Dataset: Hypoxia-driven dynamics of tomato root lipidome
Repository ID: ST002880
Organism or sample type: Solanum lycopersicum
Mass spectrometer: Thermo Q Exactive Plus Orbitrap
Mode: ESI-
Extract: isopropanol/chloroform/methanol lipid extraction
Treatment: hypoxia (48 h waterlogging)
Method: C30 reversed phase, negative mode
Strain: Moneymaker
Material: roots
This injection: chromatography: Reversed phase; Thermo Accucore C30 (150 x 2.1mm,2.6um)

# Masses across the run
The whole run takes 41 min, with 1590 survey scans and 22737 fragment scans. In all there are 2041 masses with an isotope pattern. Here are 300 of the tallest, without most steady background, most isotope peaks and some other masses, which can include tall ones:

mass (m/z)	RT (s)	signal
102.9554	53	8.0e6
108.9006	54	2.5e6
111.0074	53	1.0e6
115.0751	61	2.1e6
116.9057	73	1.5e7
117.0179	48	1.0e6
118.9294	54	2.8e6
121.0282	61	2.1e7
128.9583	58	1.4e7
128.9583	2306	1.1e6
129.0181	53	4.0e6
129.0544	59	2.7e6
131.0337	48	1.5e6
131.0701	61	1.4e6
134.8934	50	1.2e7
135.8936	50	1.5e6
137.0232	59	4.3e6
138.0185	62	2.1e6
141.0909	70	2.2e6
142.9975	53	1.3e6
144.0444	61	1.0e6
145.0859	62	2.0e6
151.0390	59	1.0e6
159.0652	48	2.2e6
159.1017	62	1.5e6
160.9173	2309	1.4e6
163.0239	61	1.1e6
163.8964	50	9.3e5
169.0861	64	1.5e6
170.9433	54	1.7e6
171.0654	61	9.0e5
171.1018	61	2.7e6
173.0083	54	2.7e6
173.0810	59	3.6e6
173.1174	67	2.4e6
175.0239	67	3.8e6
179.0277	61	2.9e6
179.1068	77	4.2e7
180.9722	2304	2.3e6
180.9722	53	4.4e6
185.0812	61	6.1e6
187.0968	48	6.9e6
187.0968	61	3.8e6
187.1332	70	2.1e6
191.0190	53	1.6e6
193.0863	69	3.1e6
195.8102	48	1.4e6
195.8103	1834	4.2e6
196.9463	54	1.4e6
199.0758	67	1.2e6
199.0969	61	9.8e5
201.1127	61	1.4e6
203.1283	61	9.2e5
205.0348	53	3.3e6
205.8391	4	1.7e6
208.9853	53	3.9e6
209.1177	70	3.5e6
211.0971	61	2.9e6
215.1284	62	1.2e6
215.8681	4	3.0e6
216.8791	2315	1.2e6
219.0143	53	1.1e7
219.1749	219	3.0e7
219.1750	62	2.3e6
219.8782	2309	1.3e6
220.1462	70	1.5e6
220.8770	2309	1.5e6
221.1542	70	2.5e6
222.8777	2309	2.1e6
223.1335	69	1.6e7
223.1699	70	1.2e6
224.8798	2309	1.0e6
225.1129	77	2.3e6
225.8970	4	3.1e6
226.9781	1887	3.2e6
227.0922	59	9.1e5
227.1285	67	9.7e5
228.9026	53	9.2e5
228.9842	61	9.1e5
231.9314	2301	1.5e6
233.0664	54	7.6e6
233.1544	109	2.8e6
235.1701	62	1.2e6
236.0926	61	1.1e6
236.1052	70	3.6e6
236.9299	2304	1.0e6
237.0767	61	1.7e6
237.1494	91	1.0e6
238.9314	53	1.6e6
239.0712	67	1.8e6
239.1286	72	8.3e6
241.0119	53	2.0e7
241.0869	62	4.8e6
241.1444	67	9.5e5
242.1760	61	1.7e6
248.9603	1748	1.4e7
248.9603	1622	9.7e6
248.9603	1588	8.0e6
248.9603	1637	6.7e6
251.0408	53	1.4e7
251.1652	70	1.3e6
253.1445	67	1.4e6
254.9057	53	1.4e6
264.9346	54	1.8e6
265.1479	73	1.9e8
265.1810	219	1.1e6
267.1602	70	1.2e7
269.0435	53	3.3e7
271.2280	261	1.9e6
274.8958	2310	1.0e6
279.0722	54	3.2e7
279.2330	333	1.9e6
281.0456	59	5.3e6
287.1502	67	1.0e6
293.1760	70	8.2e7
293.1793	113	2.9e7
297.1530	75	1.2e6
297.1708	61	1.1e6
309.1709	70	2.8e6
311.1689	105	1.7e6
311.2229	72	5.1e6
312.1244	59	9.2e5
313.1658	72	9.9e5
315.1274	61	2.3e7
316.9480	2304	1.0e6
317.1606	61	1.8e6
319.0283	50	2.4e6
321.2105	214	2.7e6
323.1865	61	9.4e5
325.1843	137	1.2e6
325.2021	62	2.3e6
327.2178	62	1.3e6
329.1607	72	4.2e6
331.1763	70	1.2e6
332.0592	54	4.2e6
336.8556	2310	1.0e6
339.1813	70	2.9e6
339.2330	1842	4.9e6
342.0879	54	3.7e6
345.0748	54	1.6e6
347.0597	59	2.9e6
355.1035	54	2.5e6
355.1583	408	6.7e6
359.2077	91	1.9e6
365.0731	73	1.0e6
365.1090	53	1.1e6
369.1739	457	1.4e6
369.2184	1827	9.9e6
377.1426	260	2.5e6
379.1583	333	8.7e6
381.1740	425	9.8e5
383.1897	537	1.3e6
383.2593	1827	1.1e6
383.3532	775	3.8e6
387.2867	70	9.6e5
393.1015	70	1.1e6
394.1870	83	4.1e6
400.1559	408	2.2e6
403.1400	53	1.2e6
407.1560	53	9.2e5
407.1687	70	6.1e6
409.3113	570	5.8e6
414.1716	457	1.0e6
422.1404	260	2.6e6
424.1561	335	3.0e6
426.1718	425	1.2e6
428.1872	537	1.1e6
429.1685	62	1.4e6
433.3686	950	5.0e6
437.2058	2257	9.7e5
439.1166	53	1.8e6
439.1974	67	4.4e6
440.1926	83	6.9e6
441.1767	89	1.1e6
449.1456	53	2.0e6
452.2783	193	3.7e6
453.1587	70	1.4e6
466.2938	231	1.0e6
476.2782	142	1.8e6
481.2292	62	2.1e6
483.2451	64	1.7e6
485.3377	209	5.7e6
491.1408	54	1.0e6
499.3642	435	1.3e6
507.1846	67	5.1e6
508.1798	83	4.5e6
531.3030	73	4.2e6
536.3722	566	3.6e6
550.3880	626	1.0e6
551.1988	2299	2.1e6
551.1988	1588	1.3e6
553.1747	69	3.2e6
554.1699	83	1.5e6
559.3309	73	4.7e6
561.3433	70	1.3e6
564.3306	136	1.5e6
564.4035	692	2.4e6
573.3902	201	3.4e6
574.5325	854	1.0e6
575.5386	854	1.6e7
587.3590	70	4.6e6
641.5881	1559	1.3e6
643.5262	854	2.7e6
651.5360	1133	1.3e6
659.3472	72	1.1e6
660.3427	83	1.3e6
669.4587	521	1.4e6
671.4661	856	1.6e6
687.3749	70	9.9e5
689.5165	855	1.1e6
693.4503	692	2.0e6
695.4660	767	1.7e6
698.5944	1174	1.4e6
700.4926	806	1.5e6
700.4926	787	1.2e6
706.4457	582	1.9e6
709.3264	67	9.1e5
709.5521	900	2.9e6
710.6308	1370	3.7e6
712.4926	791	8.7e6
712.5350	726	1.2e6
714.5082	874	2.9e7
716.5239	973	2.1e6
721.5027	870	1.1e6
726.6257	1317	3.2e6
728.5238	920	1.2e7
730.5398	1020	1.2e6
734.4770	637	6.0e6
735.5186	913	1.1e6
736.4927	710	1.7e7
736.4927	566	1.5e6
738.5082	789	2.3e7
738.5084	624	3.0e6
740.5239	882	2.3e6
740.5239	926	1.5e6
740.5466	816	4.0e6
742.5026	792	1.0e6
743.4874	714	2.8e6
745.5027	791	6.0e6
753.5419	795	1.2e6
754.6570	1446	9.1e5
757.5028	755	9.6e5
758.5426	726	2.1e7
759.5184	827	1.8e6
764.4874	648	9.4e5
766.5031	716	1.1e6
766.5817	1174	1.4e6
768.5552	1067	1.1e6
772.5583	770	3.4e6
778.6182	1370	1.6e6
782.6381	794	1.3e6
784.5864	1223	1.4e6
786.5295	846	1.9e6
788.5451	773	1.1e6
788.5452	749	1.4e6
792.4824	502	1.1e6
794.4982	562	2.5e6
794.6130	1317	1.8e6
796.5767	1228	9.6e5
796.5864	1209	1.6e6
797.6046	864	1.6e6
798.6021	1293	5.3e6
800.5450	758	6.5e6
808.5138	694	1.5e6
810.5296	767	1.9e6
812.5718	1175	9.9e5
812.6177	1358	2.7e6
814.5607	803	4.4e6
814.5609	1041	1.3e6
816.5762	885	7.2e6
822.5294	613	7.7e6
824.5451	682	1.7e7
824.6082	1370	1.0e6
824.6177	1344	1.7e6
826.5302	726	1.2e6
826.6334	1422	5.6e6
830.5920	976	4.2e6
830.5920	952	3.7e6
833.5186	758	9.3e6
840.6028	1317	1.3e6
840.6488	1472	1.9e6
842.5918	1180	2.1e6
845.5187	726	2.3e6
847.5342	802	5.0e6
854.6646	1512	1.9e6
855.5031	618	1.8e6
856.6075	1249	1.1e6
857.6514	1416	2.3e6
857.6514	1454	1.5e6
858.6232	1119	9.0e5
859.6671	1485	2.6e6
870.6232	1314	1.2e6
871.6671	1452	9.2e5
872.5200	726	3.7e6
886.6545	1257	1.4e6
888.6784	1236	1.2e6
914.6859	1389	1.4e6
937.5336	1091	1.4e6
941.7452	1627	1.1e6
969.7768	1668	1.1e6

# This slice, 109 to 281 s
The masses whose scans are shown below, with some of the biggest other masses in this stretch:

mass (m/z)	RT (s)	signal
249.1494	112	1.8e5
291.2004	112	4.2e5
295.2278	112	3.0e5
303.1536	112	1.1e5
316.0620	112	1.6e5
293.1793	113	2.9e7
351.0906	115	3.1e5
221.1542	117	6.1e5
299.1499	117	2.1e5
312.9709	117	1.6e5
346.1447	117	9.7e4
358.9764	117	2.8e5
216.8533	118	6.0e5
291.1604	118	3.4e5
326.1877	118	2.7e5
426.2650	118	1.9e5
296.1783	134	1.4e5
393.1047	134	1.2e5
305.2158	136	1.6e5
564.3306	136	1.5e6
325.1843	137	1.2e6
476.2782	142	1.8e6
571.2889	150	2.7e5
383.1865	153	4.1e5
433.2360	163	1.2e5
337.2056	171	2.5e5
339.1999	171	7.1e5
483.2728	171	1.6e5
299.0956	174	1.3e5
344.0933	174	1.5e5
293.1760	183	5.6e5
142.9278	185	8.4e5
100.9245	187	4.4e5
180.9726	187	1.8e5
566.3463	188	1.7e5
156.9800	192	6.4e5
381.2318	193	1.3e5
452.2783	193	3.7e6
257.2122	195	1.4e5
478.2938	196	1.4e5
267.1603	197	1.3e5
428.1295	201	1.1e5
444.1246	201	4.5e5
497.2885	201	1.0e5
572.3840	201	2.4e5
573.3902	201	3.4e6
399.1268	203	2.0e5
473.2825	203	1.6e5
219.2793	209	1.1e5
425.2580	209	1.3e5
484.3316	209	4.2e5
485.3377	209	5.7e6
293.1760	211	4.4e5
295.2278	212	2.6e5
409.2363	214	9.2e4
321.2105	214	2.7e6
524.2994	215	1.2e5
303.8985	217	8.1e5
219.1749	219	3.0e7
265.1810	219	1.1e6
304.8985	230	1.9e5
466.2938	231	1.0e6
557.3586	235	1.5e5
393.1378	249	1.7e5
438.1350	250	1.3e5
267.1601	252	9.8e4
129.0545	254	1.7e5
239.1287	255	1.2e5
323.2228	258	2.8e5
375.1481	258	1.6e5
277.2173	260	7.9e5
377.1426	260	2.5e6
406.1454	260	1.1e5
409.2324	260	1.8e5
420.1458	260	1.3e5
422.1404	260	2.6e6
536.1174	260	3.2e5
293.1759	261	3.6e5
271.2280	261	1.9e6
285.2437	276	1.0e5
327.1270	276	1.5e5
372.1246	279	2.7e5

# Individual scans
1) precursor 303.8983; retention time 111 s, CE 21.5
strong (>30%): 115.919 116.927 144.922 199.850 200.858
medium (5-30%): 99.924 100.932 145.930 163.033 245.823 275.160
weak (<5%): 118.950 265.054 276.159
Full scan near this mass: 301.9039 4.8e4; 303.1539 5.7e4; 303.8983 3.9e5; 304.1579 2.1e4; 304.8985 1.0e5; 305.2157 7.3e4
Likely inorganic or metal-containing ion. Confidence 0.80.

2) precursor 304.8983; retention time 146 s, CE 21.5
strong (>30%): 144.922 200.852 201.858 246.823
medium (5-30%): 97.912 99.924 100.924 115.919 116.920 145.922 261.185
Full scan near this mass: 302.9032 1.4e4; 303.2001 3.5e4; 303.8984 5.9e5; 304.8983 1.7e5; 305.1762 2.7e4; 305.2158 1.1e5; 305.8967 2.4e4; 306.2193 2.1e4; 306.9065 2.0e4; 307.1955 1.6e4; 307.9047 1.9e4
Likely inorganic or metal-containing ion. Confidence 0.80.

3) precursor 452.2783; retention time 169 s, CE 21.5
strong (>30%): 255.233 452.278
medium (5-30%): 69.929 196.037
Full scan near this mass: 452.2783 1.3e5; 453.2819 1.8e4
Lipid: LPE 16:0 (C21H44NO7P, [M-H]-). The spectrum gives chain length, not branching or attachment site.
Peaks: 196.037 = C5H11NO5P-; 255.233 = C16H31O2-; 452.278 = C21H43NO7P- precursor

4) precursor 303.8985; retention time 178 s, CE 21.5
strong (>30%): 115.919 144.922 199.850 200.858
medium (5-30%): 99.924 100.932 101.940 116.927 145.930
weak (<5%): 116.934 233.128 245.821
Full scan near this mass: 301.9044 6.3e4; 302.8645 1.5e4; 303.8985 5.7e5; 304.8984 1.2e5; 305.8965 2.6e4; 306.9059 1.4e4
Likely inorganic or metal-containing ion. Confidence 0.80.

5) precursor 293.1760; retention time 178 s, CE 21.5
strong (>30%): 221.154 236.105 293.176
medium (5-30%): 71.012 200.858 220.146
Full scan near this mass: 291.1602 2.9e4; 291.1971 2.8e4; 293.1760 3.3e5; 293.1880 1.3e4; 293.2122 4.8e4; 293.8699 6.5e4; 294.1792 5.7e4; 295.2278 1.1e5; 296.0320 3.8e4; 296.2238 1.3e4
The ion is C17H25O4-. Confidence 1.00.
Peaks: 220.146 = C14H20O2-•; 221.154 = C14H21O2- (loss of C3H4O2); 236.105 = C13H16O4-•; 293.176 = C17H25O4- precursor

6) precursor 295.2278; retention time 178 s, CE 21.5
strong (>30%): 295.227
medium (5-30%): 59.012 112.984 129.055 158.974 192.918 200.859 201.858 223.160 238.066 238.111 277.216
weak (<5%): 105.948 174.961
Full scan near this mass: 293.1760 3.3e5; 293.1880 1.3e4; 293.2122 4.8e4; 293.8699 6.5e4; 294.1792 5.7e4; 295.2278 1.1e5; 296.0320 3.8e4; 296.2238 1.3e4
Ion formula probably C18H31O3-. This scan alone may not settle the call.

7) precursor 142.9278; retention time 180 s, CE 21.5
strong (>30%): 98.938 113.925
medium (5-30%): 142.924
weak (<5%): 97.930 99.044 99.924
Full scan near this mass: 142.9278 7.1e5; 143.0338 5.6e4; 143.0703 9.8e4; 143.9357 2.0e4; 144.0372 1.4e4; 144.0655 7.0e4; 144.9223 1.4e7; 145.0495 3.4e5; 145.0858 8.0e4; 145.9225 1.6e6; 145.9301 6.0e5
Likely inorganic or metal-containing ion. Confidence 0.80.

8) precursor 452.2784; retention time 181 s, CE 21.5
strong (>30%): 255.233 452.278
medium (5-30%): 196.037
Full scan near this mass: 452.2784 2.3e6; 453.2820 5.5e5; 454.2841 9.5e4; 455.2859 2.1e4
Probably LPE 16:0, C21H44NO7P, as [M-H]-. Confidence 0.78.
Peaks: 196.037 = C5H11NO5P-; 255.233 = C16H31O2-; 452.278 = C21H43NO7P- precursor

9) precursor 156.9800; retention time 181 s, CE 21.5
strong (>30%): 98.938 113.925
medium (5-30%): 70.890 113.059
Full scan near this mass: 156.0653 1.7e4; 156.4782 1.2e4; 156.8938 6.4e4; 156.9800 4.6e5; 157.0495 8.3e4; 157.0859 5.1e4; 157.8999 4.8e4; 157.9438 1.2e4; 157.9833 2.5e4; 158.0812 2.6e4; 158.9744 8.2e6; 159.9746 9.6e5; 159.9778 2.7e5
Likely inorganic or metal-containing ion. Confidence 0.80.

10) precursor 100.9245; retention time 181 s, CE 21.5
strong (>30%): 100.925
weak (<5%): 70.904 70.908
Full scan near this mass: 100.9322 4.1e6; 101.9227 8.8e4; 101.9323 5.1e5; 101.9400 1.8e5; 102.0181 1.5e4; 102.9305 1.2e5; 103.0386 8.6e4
Likely inorganic or metal-containing ion. This scan alone may not settle the call. Confidence 0.78. The spectrum may be mixed.

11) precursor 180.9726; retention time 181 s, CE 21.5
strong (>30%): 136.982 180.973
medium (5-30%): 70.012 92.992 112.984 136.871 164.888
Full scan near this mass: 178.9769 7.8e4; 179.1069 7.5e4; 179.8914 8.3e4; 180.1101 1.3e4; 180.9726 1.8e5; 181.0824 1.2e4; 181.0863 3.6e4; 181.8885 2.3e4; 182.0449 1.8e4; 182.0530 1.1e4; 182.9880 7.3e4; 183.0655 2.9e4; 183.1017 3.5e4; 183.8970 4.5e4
Likely inorganic or metal-containing ion. Confidence 0.80.

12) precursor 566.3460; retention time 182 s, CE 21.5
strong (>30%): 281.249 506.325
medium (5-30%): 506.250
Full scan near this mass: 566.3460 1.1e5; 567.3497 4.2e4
LPC 18:1, C26H52NO7P, [M+HCOO]-; lysophosphatidylcholine by its class-specific fragments.
Peaks: 281.249 = C18H33O2-; 506.325 = C25H49NO7P- (loss of C2H4O2)

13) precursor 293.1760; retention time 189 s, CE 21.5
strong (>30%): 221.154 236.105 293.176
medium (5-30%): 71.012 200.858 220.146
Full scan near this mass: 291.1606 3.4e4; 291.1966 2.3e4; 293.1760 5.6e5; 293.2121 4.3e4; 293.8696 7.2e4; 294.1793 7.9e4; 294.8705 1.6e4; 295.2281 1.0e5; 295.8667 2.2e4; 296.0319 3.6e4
Likely formula C17H26O4 ([M-H]-, ion C17H25O4-). Confidence 0.99.
Peaks: 221.154 = C14H21O2- (loss of C3H4O2); 236.105 = C13H16O4-•; 293.176 = C17H25O4- precursor
Structure candidates for C17H26O4 [M-H]-, most likely first: CC(C)(C)C1=CC(O)(CCC(=O)O)C=C(C(C)(C)C)C1=O 0.37; CCOC(=O)C1=CC(O)(C(C)(C)C)C(=O)C(C(C)(C)C)=C1 0.04; (3,5-ditert-butyl-4-hydroxyphenyl) 3-hydroxypropanoate, CC(C)(C)c1cc(OC(=O)CCO)cc(C(C)(C)C)c1O 0.04; none of these 0.55

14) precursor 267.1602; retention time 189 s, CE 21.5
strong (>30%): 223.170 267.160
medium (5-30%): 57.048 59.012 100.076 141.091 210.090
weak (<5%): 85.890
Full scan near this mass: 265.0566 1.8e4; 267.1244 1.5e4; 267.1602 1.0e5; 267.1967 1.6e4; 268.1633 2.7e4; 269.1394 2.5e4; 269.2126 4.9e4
The ion is C15H23O4-. Confidence 1.00.
Peaks: 141.091 = C8H13O2-; 223.170 = C14H23O2- (loss of CO2); 267.160 = C15H23O4- precursor

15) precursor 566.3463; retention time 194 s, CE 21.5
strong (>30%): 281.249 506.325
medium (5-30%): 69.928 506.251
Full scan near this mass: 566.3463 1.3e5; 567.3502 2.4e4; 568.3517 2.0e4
LPC 18:1, C26H52NO7P, [M+HCOO]-; lysophosphatidylcholine by its class-specific fragments. Double-bond position and branching are not determined.
Peaks: 281.249 = C18H33O2-; 506.325 = C25H49NO7P- (loss of C2H4O2)

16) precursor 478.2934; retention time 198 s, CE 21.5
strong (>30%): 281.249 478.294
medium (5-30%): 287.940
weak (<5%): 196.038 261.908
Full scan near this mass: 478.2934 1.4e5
LPE 18:1, C23H46NO7P, [M-H]-; lysophosphatidylethanolamine by its class-specific fragments.
Peaks: 196.038 = C5H11NO5P-; 281.249 = C18H33O2-; 478.294 = C23H45NO7P- precursor

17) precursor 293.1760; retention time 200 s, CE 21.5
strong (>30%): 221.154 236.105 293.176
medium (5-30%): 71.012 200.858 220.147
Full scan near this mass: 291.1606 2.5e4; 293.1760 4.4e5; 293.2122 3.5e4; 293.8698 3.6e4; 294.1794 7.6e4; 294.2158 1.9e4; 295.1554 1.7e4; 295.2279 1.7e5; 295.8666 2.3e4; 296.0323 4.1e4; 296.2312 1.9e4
The ion is C17H25O4-. Confidence 1.00.
Peaks: 220.147 = C14H20O2-•; 221.154 = C14H21O2- (loss of C3H4O2); 236.105 = C13H16O4-•; 293.176 = C17H25O4- precursor

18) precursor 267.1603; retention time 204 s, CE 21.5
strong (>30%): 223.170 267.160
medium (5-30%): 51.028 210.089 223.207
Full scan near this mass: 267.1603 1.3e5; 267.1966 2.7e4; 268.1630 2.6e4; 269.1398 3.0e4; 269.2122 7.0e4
The ion is C15H23O4-. Confidence 0.99.
Peaks: 210.089 = C11H14O4-•; 223.170 = C14H23O2- (loss of CO2); 267.160 = C15H23O4- precursor

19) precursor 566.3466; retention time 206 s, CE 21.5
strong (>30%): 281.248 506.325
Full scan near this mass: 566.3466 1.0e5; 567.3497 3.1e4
lysophosphatidylcholine; LPC 18:1; C26H52NO7P; [M+HCOO]-. The chain is known only by its carbons and double bonds.
Peaks: 281.248 = C18H33O2-; 506.325 = C25H49NO7P- (loss of C2H4O2)

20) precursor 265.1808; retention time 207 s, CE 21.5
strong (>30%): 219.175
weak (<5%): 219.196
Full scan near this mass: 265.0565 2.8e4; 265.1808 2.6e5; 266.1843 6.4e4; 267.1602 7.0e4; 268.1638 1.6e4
The ion is C16H25O3-. Confidence 0.96.
Peaks: 219.175 = C15H23O- (loss of CH2O2)

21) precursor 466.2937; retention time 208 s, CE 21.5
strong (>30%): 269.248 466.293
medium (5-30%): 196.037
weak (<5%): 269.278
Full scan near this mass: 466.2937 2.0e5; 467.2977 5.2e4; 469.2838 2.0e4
Fragments are those of a lysophosphatidylethanolamine. Mass fits LPE 17:0, C22H46NO7P, as [M-H]-.
Peaks: 269.248 = C17H33O2-; 466.293 = C22H45NO7P- precursor

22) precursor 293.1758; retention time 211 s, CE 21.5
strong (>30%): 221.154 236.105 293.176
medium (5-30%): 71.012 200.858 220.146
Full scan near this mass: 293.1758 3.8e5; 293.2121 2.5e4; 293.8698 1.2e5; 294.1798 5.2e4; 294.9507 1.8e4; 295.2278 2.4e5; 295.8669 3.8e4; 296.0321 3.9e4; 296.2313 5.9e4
Likely formula C17H26O4 ([M-H]-, ion C17H25O4-). Confidence 0.99.
Peaks: 221.154 = C14H21O2- (loss of C3H4O2); 236.105 = C13H16O4-•; 293.176 = C17H25O4- precursor
Structure candidates for C17H26O4 [M-H]-, most likely first: CC(C)(C)C1=CC(O)(CCC(=O)O)C=C(C(C)(C)C)C1=O 0.37; CCOC(=O)C1=CC(O)(C(C)(C)C)C(=O)C(C(C)(C)C)=C1 0.04; (3,5-ditert-butyl-4-hydroxyphenyl) 3-hydroxypropanoate, CC(C)(C)c1cc(OC(=O)CCO)cc(C(C)(C)C)c1O 0.04; none of these 0.55

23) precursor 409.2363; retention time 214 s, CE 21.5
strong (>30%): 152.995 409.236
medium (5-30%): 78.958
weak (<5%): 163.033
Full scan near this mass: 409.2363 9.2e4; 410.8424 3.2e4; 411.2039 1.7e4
The ion is C19H38O7P-. This scan alone may not settle the call.

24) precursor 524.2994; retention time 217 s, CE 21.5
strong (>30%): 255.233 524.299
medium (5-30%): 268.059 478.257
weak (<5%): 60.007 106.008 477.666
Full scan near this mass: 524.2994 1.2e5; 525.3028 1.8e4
The ion is C24H47NO9P-. Confidence 0.95.
Peaks: 255.233 = C16H31O2-; 268.059 = C8H15NO7P-; 478.257 = C22H41NO8P- (loss of C2H6O); 524.299 = C24H47NO9P- precursor

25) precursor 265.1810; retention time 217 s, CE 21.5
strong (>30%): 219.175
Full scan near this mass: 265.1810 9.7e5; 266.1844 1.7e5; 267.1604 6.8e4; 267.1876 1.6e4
The ion is C16H25O3-. Confidence 0.99.
Peaks: 219.175 = C15H23O- (loss of CH2O2)

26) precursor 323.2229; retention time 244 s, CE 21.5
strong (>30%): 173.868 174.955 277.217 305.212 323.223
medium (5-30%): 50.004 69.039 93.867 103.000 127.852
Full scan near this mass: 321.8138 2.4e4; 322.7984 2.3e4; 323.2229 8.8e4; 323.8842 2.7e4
The ion is C19H31O4-. Confidence 0.99.
Peaks: 277.217 = C18H29O2- (loss of CH2O2); 305.212 = C19H29O3- (loss of H2O); 323.223 = C19H31O4- precursor

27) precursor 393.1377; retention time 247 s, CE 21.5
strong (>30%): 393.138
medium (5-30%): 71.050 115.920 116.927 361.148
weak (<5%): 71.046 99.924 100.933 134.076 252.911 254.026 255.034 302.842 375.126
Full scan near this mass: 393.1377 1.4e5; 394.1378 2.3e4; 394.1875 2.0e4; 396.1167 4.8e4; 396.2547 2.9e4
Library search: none. No formula scored well. Mass differences fit H2O to 375.126.

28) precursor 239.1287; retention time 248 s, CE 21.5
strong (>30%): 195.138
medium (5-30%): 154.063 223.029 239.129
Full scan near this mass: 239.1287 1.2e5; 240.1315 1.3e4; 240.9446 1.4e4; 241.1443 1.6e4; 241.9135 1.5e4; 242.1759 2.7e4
Likely formula C13H20O4 ([M-H]-, ion C13H19O4-). Confidence 0.96.
Peaks: 154.063 = C8H10O3-•; 195.138 = C12H19O2- (loss of CO2); 239.129 = C13H19O4- precursor
Structure candidates for C13H20O4 [M-H]-, most likely first: CC(C)CC(=O)C1=C(O)C(CC(C)C)OC1=O 0.07; CC(C)(C)C(=O)C1(O)OC(=O)C=C1C(C)(C)C (in silico) 0.07; none of these 0.86

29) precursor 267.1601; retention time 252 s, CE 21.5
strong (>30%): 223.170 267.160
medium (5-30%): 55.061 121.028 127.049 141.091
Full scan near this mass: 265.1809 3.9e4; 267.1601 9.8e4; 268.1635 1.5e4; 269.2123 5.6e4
The ion is C15H23O4-. Confidence 0.93.
Peaks: 223.170 = C14H23O2- (loss of CO2); 267.160 = C15H23O4- precursor

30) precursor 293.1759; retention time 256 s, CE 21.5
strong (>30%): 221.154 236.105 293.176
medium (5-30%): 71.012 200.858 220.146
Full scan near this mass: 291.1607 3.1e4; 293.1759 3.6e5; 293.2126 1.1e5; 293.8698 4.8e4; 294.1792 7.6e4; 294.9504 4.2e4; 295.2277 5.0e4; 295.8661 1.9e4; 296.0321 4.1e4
The ion is C17H25O4-. Confidence 1.00.
Peaks: 221.154 = C14H21O2- (loss of C3H4O2); 236.105 = C13H16O4-•; 293.176 = C17H25O4- precursor

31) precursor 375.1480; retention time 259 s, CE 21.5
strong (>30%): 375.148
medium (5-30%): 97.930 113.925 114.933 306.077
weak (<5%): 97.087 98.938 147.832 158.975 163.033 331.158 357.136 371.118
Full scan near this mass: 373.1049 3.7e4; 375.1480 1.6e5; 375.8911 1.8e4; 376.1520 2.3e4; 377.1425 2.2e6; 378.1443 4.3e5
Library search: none. No formula scored well. Mass differences fit H2O to 357.136, CO2 to 331.158.

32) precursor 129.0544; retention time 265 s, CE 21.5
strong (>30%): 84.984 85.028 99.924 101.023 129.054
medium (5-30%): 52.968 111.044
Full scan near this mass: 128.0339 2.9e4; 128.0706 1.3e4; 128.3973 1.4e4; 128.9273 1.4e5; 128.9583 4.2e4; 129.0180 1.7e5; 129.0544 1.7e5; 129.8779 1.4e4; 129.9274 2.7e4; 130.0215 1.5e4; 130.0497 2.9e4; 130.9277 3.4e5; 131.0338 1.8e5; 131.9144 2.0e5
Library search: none. No formula scored well. Mass differences fit C2H4 to 101.023. The spectrum may be mixed.

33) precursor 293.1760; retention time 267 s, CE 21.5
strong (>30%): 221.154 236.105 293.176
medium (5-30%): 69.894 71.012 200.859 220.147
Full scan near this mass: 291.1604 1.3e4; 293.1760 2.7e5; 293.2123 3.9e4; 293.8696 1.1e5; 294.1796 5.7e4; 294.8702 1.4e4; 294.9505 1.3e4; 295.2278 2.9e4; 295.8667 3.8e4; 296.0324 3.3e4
Likely formula C17H26O4 ([M-H]-, ion C17H25O4-). Confidence 0.97.
Peaks: 221.154 = C14H21O2- (loss of C3H4O2); 236.105 = C13H16O4-•; 293.176 = C17H25O4- precursor
Structure candidates for C17H26O4 [M-H]-, most likely first: CC(C)(C)C1=CC(O)(CCC(=O)O)C=C(C(C)(C)C)C1=O 0.36; CCOC(=O)C1=CC(O)(C(C)(C)C)C(=O)C(C(C)(C)C)=C1 0.04; (3,5-ditert-butyl-4-hydroxyphenyl) 3-hydroxypropanoate, CC(C)(C)c1cc(OC(=O)CCO)cc(C(C)(C)C)c1O 0.04; none of these 0.56

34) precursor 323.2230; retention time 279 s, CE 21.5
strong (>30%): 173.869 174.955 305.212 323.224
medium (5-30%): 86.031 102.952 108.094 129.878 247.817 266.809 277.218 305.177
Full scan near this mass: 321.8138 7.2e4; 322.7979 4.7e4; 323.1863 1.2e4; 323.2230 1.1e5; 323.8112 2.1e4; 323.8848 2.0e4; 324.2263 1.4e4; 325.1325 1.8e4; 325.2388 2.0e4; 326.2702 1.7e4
The ion is C19H31O4-. Confidence 0.99.
Peaks: 277.218 = C18H29O2- (loss of CH2O2); 305.212 = C19H29O3- (loss of H2O); 323.224 = C19H31O4- precursor

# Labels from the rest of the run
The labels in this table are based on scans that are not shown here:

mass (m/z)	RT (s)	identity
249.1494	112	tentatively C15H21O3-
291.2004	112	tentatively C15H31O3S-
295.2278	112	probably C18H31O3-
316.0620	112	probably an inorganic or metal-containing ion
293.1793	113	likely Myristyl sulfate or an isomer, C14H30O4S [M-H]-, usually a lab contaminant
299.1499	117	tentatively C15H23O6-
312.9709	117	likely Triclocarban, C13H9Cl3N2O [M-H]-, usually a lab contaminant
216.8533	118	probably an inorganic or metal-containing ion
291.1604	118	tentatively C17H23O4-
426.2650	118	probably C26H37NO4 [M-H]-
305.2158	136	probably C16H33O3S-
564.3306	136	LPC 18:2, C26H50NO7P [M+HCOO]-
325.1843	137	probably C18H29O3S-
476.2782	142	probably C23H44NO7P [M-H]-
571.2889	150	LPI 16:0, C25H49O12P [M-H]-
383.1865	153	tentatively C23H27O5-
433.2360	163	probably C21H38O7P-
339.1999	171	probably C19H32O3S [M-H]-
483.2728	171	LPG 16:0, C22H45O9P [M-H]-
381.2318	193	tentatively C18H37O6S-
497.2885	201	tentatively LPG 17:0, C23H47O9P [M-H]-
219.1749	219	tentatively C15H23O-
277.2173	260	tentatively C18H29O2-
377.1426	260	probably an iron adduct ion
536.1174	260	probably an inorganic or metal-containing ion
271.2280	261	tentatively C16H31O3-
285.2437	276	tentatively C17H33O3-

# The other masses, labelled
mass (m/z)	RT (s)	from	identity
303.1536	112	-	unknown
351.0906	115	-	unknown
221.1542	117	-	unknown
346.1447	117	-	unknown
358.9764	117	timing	probably [M+HCOO]- of the molecule that gives 312.9709 (likely Triclocarban), usually a lab contaminant
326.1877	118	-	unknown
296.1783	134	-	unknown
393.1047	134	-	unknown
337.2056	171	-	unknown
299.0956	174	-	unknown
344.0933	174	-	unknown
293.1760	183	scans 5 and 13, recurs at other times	probably C17H26O4 [M-H]- (perhaps background, or a peak's tail)
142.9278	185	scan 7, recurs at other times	probably an inorganic or metal-containing ion (perhaps background, or a peak's tail)
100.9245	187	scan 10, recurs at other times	probably an inorganic or metal-containing ion (perhaps background, or a peak's tail)
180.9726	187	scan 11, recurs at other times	probably an inorganic or metal-containing ion (perhaps background, or a peak's tail)
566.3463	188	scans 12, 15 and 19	LPC 18:1, C26H52NO7P [M+HCOO]-
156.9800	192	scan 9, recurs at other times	probably an inorganic or metal-containing ion (perhaps background, or a peak's tail)
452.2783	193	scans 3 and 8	LPE 16:0, C21H44NO7P [M-H]-
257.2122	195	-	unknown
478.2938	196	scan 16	LPE 18:1, C23H46NO7P [M-H]-
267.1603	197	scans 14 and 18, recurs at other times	C15H23O4- (perhaps background, or a peak's tail)
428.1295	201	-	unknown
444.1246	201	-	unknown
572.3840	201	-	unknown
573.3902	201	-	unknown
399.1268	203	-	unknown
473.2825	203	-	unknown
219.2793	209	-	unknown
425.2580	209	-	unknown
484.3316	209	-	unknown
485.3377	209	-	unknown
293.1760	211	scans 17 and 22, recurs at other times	probably C17H26O4 [M-H]- (perhaps background, or a peak's tail)
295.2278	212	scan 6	tentatively C18H31O3-
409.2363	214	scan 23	probably C19H38O7P-
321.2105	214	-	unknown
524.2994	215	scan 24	C24H47NO9P-
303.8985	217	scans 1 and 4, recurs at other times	probably an inorganic or metal-containing ion (perhaps background, or a peak's tail)
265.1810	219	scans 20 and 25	C16H25O3-
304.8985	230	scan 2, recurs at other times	probably an inorganic or metal-containing ion (perhaps background, or a peak's tail)
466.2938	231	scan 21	LPE 17:0, C22H46NO7P [M-H]-
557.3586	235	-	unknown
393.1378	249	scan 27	unknown
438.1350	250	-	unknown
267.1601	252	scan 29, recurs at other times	C15H23O4- (perhaps background, or a peak's tail)
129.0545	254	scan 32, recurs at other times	unknown (perhaps background, or a peak's tail)
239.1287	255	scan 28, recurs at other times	probably C13H20O4 [M-H]- (perhaps background, or a peak's tail)
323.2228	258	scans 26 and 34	C19H31O4-
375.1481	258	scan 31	unknown
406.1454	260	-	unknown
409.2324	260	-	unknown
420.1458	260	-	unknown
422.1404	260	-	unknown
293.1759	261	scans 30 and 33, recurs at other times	probably C17H26O4 [M-H]- (perhaps background, or a peak's tail)
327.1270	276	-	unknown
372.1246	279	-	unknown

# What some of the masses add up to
- At 117 s, 2 masses probably come from one molecule, likely Triclocarban (C13H9Cl3N2O), usually a lab contaminant: 312.9709 [M-H]- and 358.9764 [M+HCOO]-.